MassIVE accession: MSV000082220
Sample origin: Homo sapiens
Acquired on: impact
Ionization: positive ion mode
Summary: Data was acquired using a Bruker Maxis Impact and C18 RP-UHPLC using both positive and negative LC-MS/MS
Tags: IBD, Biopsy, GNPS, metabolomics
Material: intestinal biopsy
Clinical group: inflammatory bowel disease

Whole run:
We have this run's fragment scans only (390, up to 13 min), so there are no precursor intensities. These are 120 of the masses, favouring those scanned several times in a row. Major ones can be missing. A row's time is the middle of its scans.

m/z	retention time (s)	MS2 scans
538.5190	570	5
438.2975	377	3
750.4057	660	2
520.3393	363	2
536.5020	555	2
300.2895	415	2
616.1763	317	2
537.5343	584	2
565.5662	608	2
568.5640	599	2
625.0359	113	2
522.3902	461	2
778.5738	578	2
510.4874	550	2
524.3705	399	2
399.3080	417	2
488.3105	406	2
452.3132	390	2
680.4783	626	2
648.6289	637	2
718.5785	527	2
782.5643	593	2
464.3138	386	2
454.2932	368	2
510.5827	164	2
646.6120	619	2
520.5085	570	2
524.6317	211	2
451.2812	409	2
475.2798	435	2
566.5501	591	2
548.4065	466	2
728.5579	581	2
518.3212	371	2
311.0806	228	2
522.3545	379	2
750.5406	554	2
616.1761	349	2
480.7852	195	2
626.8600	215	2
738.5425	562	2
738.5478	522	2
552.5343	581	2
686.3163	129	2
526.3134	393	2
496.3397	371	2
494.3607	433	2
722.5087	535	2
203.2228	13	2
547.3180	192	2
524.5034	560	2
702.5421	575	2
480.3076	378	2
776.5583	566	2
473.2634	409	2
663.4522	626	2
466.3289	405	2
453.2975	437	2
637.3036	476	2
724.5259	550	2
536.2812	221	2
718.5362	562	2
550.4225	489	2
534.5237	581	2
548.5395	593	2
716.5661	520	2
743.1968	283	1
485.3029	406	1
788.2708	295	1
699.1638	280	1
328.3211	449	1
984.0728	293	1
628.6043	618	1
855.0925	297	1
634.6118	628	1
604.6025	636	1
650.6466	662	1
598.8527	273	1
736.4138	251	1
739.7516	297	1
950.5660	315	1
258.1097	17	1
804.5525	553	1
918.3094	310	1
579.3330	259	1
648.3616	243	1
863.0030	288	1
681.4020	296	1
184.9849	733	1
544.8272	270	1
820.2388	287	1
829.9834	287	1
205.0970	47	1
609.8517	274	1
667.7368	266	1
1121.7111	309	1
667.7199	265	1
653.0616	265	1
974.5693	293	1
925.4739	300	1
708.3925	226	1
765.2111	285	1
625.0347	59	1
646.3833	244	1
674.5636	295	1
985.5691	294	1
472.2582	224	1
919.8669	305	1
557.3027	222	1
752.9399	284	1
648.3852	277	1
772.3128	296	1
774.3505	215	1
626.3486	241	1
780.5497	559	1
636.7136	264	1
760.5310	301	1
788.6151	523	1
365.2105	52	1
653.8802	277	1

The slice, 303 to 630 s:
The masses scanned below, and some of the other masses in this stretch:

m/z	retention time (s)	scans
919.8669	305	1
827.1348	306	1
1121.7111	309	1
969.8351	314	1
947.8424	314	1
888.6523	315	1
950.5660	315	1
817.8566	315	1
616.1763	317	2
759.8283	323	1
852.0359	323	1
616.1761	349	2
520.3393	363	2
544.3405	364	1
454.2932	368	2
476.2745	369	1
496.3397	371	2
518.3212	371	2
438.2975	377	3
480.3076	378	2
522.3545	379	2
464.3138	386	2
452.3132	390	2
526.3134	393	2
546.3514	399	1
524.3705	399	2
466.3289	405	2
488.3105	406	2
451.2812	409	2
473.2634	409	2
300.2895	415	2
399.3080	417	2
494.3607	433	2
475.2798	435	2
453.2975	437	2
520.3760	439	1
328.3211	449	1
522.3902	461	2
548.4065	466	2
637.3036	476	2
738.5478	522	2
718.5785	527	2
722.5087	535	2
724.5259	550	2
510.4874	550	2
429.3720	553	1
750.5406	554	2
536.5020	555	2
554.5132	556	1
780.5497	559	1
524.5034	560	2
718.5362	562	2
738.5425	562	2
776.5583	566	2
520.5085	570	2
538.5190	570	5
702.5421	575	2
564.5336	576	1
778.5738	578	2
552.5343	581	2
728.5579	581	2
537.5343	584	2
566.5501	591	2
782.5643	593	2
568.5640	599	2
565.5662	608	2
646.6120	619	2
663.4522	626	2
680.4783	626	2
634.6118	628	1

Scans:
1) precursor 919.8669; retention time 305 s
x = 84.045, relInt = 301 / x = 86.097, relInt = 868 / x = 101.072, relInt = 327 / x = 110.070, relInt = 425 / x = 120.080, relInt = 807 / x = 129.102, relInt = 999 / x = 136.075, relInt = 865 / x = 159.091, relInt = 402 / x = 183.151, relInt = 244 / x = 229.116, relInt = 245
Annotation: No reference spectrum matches. Formula: undetermined. Low-mass fragments fit 84.045 C4H6NO+.

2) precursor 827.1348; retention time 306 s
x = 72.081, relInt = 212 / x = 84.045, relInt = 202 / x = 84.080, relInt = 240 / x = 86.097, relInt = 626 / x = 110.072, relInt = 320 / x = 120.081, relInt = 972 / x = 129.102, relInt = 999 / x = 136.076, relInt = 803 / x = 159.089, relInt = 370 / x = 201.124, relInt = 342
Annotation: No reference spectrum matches. Formula: undetermined. Low-mass fragments fit 136.076 C8H10NO+, 86.097 C5H12N+, 84.080 C5H10N+, 84.045 C4H6NO+, 72.081 C4H10N+.

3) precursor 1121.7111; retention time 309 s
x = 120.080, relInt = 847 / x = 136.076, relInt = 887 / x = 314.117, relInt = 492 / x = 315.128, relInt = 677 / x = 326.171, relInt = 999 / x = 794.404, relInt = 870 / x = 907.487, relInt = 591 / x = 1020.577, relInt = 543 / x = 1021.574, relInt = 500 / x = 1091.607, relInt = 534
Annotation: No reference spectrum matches. Formula: undetermined. Low-mass fragments fit 136.076 C8H10NO+.

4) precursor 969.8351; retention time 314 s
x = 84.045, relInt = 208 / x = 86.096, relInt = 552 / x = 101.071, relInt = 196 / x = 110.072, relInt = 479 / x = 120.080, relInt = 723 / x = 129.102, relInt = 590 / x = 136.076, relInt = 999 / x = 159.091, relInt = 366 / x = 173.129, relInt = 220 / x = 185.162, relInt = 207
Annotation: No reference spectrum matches. Formula: undetermined. Low-mass fragments fit 159.091 C10H11N2+, 136.076 C8H10NO+, 101.071 C4H9N2O+, 86.096 C5H12N+.

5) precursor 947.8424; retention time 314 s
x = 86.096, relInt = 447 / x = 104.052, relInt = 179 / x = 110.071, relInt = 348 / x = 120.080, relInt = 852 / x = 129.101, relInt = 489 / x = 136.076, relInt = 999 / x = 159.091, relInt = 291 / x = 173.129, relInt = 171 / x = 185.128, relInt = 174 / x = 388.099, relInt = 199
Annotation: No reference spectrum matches. Formula: undetermined. Low-mass fragments fit 159.091 C10H11N2+, 136.076 C8H10NO+, 110.071 C5H8N3+, 86.096 C5H12N+.

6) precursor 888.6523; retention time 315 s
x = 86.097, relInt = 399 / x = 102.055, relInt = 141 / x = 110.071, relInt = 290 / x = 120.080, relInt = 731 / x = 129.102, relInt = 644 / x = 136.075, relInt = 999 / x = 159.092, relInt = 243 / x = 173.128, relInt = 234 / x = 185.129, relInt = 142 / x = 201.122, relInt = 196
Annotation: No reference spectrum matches. Formula: undetermined. Low-mass fragments fit 159.092 C10H11N2+, 110.071 C5H8N3+, 102.055 C4H8NO2+, 86.097 C5H12N+.

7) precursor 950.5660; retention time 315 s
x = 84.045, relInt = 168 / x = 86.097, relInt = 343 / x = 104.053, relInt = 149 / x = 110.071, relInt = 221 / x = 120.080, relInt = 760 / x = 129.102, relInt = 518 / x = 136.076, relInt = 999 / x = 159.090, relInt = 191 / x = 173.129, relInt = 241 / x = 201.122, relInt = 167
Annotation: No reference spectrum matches. Formula: undetermined. Low-mass fragments fit 136.076 C8H10NO+, 110.071 C5H8N3+, 84.045 C4H6NO+.

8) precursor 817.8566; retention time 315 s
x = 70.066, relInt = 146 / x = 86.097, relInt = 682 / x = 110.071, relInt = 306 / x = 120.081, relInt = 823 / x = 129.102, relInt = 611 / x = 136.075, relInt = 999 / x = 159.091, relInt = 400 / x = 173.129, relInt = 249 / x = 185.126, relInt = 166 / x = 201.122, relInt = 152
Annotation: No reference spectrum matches. Formula: undetermined. Low-mass fragments fit 159.091 C10H11N2+, 136.075 C8H10NO+, 110.071 C5H8N3+.

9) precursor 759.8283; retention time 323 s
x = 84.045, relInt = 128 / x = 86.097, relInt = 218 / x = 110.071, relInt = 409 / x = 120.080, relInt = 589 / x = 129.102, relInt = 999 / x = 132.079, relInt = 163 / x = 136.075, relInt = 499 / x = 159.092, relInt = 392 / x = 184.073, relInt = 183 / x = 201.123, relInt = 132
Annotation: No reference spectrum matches. Formula: undetermined. Low-mass fragments fit 159.092 C10H11N2+, 136.075 C8H10NO+, 110.071 C5H8N3+.

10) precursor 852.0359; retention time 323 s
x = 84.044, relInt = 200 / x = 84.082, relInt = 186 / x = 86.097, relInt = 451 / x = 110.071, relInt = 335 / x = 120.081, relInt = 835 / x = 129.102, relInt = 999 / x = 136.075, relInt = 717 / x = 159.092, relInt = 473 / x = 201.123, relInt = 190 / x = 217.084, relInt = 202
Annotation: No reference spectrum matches. Formula: undetermined. Low-mass fragments fit 159.092 C10H11N2+, 110.071 C5H8N3+, 84.044 C4H6NO+.

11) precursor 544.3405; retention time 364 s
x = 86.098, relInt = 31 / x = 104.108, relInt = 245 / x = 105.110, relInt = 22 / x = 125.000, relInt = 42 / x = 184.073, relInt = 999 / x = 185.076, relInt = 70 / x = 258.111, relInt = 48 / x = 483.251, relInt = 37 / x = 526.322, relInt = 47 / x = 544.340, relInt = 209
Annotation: Level 3: LPC 20:4 | C28H50NO7P | [M+H]+.
Assigned peaks: 104.108: C5H14NO+; 125.000: C2H6O4P+; 184.073: C5H15NO4P+; 258.111: C15H16NO3+; 544.340: C28H51NO7P+ (precursor)

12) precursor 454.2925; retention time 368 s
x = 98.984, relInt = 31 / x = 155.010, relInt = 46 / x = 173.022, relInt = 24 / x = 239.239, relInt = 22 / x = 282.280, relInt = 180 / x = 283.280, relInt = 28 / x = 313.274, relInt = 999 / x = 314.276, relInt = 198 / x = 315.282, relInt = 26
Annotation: Lipid: LPE 16:0 (C21H44NO7P, [M+H]+).
Assigned peaks: 155.010: C3H8O5P+; 282.280: C18H36NO+; 313.274: C19H37O3+

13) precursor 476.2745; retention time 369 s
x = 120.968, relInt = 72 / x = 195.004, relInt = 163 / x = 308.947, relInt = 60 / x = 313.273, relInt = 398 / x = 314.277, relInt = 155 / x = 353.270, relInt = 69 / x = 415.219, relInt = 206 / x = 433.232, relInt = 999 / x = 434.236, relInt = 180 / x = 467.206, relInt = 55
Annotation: Appears at about the same time as scan 12, and together they fit one molecule, C21H44NO7P, as [M+H]+ there and [M+Na]+ here. Lipid LPE 16:0 (C21H44NO7P, [M+Na]+), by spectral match.
Assigned peaks: 120.968: C2H2O4P+; 313.273: C19H37O3+; 433.232: C19H39NaO7P+ loss of C2H5N

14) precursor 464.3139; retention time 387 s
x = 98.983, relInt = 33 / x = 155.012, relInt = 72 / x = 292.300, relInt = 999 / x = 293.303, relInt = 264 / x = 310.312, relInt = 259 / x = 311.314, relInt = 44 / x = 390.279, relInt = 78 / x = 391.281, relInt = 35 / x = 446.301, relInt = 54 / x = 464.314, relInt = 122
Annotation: [M+H]+ of LPE O-18:2, C23H46NO6P; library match, given at the level the spectrum supports.
Assigned peaks: 292.300: C20H38N+; 446.301: C23H45NO5P+ loss of H2O; 464.314: C23H47NO6P+ (precursor)

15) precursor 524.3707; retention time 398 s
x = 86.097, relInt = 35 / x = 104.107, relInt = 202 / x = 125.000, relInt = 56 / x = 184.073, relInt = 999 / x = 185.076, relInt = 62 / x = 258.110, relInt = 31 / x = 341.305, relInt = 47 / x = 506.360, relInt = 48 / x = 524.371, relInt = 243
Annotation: lysophosphatidylcholine; LPC 18:0; C26H54NO7P; [M+H]+.
Assigned peaks: 104.107: C5H14NO+; 125.000: C2H6O4P+; 184.073: C5H15NO4P+; 341.305: C21H41O3+; 506.360: C26H53NO6P+ loss of H2O; 524.371: C26H55NO7P+ (precursor)

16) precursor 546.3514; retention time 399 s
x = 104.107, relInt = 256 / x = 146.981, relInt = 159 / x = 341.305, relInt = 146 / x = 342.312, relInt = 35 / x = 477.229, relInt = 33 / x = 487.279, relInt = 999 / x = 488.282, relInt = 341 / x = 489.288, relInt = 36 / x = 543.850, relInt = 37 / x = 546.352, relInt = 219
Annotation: Comes out with scan 15, and together they fit one molecule, C26H54NO7P, as [M+H]+ there and [M+Na]+ here. LPC 18:0, C26H54NO7P, [M+Na]+ (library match). The spectrum gives chain length, not branching or attachment site.
Assigned peaks: 104.107: C5H14NO+; 146.981: C2H5NaO4P+; 341.305: C21H41O3+; 487.279: C23H45NaO7P+ loss of C3H9N; 546.352: C26H54NNaO7P+ (precursor)

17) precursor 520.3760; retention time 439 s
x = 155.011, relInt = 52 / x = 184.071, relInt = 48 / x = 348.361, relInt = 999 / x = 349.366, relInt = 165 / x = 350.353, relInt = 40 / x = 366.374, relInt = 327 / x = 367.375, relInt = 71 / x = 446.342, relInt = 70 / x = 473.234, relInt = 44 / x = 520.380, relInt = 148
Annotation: Likely the lipid LPE O-22:2 (C27H54NO6P, [M+H]+). Confidence 0.88.
Assigned peaks: 155.011: C3H8O5P+; 348.361: C24H46N+; 520.380: C27H55NO6P+ (precursor)

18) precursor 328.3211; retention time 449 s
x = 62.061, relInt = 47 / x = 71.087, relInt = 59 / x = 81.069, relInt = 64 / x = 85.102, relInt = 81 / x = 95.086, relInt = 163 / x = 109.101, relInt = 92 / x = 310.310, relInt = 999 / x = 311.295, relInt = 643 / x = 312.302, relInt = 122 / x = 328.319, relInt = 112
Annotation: Tentatively NAE 18:0, CCCCCCCCCCCCCCCCCC(=O)NCCO or a related isomer (C20H41NO2, [M+H]+). Confidence 0.68.
Assigned peaks: 62.061: C2H8NO+; 81.069: C6H9+; 95.086: C7H11+; 109.101: C8H13+; 310.310: C20H40NO+ loss of H2O; 311.295: C20H39O2+ loss of NH3; 328.319: C20H42NO2+ (precursor)

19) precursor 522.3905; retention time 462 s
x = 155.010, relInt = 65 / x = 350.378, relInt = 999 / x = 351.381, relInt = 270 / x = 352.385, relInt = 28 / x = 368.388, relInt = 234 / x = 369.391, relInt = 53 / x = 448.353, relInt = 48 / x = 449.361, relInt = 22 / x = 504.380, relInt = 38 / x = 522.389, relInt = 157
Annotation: Tentatively the lipid LPE O-22:1 (C27H56NO6P, [M+H]+). Confidence 0.87.
Assigned peaks: 155.010: C3H8O5P+; 350.378: C24H48N+; 368.388: C24H50NO+; 448.353: C24H51NO4P+ loss of C3H6O2; 522.389: C27H57NO6P+ (precursor)

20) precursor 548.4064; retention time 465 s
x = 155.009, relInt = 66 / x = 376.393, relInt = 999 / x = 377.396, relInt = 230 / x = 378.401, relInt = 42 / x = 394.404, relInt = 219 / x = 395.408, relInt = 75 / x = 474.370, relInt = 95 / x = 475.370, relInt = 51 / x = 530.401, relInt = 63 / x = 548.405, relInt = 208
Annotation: Likely the lipid LPE O-24:2 (C29H58NO6P, [M+H]+). Confidence 0.82.
Assigned peaks: 376.393: C26H50N+; 394.404: C26H52NO+; 474.370: C26H53NO4P+ loss of C3H6O2; 548.405: C29H59NO6P+ (precursor)

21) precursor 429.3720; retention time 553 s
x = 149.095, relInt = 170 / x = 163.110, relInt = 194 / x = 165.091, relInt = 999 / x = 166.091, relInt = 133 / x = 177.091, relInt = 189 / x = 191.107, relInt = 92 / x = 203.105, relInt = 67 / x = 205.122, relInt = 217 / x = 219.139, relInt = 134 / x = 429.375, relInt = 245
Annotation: The ion is C29H49O2+. Confidence 0.96. Class: Prenol lipids. This scan alone may not settle the call.
Possible structures (probability): Cc1c(C)c2c(c(C)c1O)C=CC(C)(CCCC(C)CCCC(C)CCCC(C)C)O2 as [M+H]+, p=0.11; Tocopherylquinone, CC1=C(C)C(=O)C(CCC(C)(O)CCCC(C)CCCC(C)CCCC(C)C)=C(C)C1=O as [M+H-H2O]+, p=0.08; Cc1c(C)c2c(c(C)c1O)CCC(C)(CCCC(C)CCCC(C)CCCC(C)(C)O)O2 as [M+H-H2O]+, p=0.04; 13-hydroxy-alpha-tocopherol, Cc1c(C)c2c(c(C)c1O)CCC(C)(CCCC(C)CCCC(C)CCCC(C)CO)O2 as [M+H-H2O]+, p=0.03; not listed, p=0.74
Assigned peaks: 149.095: C10H13O+; 165.091: C10H13O2+; 177.091: C11H13O2+; 191.107: C12H15O2+; 205.122: C13H17O2+; 219.139: C14H19O2+; 429.375: C29H49O2+ (precursor)

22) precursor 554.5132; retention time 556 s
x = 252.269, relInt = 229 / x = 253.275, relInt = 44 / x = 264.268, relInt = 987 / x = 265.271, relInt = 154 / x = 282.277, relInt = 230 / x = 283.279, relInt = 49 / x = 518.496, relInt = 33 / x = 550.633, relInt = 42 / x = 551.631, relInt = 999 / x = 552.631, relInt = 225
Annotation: The ion is C34H68NO4+.

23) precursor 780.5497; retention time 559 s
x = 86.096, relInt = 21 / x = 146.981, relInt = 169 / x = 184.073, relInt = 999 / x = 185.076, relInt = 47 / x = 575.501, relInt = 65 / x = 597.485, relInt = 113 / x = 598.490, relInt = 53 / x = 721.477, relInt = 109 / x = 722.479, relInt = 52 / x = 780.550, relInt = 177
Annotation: Ion formula probably C42H80NNaO8P+. Confidence 0.62. Class: Glycerophospholipids.
Assigned peaks: 146.981: C2H5NaO4P+; 721.477: C39H71NaO8P+ loss of C3H9N; 780.550: C42H80NNaO8P+ (precursor)

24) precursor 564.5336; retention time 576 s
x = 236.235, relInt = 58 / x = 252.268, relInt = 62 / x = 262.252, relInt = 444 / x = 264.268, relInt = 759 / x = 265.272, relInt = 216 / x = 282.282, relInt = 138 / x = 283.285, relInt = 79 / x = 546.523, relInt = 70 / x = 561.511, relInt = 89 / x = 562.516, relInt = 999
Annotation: The ion is C36H70NO3+.

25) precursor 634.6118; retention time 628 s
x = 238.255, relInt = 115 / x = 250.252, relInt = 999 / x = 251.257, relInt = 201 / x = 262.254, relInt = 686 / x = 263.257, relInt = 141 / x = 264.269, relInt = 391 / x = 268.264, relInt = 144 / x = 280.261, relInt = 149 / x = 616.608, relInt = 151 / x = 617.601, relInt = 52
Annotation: Ion C41H80NO3+, likely [M+H]+ of C41H79NO3; structure open.

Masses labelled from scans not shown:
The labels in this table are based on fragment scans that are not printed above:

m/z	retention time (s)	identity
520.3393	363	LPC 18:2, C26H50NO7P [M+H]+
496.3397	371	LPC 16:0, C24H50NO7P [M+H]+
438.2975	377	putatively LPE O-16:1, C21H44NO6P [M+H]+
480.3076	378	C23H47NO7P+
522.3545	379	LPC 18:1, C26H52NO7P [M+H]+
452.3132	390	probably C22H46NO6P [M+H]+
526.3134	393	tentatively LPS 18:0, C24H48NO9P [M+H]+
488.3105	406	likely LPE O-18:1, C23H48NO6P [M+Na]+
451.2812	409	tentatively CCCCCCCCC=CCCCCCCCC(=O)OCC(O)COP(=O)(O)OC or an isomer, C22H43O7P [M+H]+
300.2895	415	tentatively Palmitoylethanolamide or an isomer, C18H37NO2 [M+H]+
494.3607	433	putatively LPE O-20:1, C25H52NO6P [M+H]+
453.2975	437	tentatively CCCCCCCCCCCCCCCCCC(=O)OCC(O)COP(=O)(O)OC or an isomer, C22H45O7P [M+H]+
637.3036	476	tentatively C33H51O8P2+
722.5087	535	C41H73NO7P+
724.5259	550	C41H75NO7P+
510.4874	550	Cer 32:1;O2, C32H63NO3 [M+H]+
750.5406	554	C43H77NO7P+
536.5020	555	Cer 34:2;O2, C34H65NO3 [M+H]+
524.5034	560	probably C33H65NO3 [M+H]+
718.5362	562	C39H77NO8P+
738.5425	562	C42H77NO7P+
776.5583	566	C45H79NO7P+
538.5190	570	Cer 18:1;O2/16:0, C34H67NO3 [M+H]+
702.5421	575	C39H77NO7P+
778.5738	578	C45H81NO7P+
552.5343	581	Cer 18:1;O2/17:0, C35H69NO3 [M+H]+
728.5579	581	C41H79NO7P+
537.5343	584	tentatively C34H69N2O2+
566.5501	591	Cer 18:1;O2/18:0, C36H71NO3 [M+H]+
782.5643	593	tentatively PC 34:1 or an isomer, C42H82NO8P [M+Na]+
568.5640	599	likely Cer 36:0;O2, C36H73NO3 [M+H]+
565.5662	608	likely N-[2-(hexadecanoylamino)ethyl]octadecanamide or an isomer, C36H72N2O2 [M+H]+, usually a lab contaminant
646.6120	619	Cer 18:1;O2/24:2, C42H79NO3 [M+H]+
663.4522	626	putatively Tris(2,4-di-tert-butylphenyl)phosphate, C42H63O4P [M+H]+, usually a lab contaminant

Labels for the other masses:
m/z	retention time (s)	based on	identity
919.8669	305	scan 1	unlabelled
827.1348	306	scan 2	unlabelled
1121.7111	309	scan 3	unlabelled
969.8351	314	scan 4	unlabelled
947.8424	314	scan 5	unlabelled
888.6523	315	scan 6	unlabelled
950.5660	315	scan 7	unlabelled
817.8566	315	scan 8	unlabelled
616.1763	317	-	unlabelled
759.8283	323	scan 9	unlabelled
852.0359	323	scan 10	unlabelled
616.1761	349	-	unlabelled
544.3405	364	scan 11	LPC 20:4, C28H50NO7P [M+H]+
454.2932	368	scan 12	LPE 16:0, C21H44NO7P [M+H]+
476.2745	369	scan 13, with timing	probably [M+Na]+ of the molecule that gives 454.2932 (LPE 16:0)
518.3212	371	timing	probably [M+Na]+ of the molecule that gives 496.3397 (LPC 16:0)
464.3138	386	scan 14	putatively LPE O-18:2, C23H46NO6P [M+H]+
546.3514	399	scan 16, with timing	probably [M+Na]+ of the molecule that gives 524.3705 (LPC 18:0)
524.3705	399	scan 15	LPC 18:0, C26H54NO7P [M+H]+
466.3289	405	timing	probably [M+H]+ of the molecule that gives 488.3105 (likely LPE O-18:1)
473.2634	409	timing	probably [M+Na]+ of the molecule that gives 451.2812 (tentatively CCCCCCCCC=CCCCCCCCC(=O)OCC(O)COP(=O)(O)OC or an isomer)
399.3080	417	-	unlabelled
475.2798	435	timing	probably [M+Na]+ of the molecule that gives 453.2975 (tentatively CCCCCCCCCCCCCCCCCC(=O)OCC(O)COP(=O)(O)OC or an isomer)
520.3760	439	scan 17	likely LPE O-22:2, C27H54NO6P [M+H]+
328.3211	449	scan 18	tentatively NAE 18:0 or an isomer, C20H41NO2 [M+H]+
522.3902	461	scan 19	tentatively LPE O-22:1, C27H56NO6P [M+H]+
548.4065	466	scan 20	likely LPE O-24:2, C29H58NO6P [M+H]+
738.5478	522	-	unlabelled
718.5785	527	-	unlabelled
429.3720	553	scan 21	probably C29H49O2+
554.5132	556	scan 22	probably C34H68NO4+
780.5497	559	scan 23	tentatively C42H80NNaO8P+
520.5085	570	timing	probably [M+H-H2O]+ of the molecule that gives 538.5190 (Cer 18:1;O2/16:0)
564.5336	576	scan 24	probably C36H70NO3+
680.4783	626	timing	probably [M+NH4]+ of the molecule that gives 663.4522 (putatively Tris(2,4-di-tert-butylphenyl)phosphate), usually a lab contaminant
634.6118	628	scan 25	probably C41H79NO3 [M+H]+

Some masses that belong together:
- At 368 s, 2 masses probably come from one molecule, LPE 16:0 (C21H44NO7P): 454.2932 [M+H]+ and 476.2745 [M+Na]+.
- At 371 s, 2 masses probably come from one molecule, LPC 16:0 (C24H50NO7P): 496.3397 [M+H]+ and 518.3212 [M+Na]+.
- At 399 s, 2 masses probably come from one molecule, LPC 18:0 (C26H54NO7P): 524.3705 [M+H]+ and 546.3514 [M+Na]+.
- At 406 s, 2 masses probably come from one molecule, likely LPE O-18:1 (C23H48NO6P): 488.3105 [M+Na]+ and 466.3289 [M+H]+.
- At 409 s, 2 masses probably come from one molecule, tentatively CCCCCCCCC=CCCCCCCCC(=O)OCC(O)COP(=O)(O)OC or an isomer (C22H43O7P): 451.2812 [M+H]+ and 473.2634 [M+Na]+.
- At 437 s, 2 masses probably come from one molecule, tentatively CCCCCCCCCCCCCCCCCC(=O)OCC(O)COP(=O)(O)OC or an isomer (C22H45O7P): 453.2975 [M+H]+ and 475.2798 [M+Na]+.
- At 570 s, 2 masses probably come from one molecule, Cer 18:1;O2/16:0 (C34H67NO3): 538.5190 [M+H]+ and 520.5085 [M+H-H2O]+.
- At 626 s, 2 masses probably come from one molecule, putatively Tris(2,4-di-tert-butylphenyl)phosphate (C42H63O4P), usually a lab contaminant: 663.4522 [M+H]+ and 680.4783 [M+NH4]+.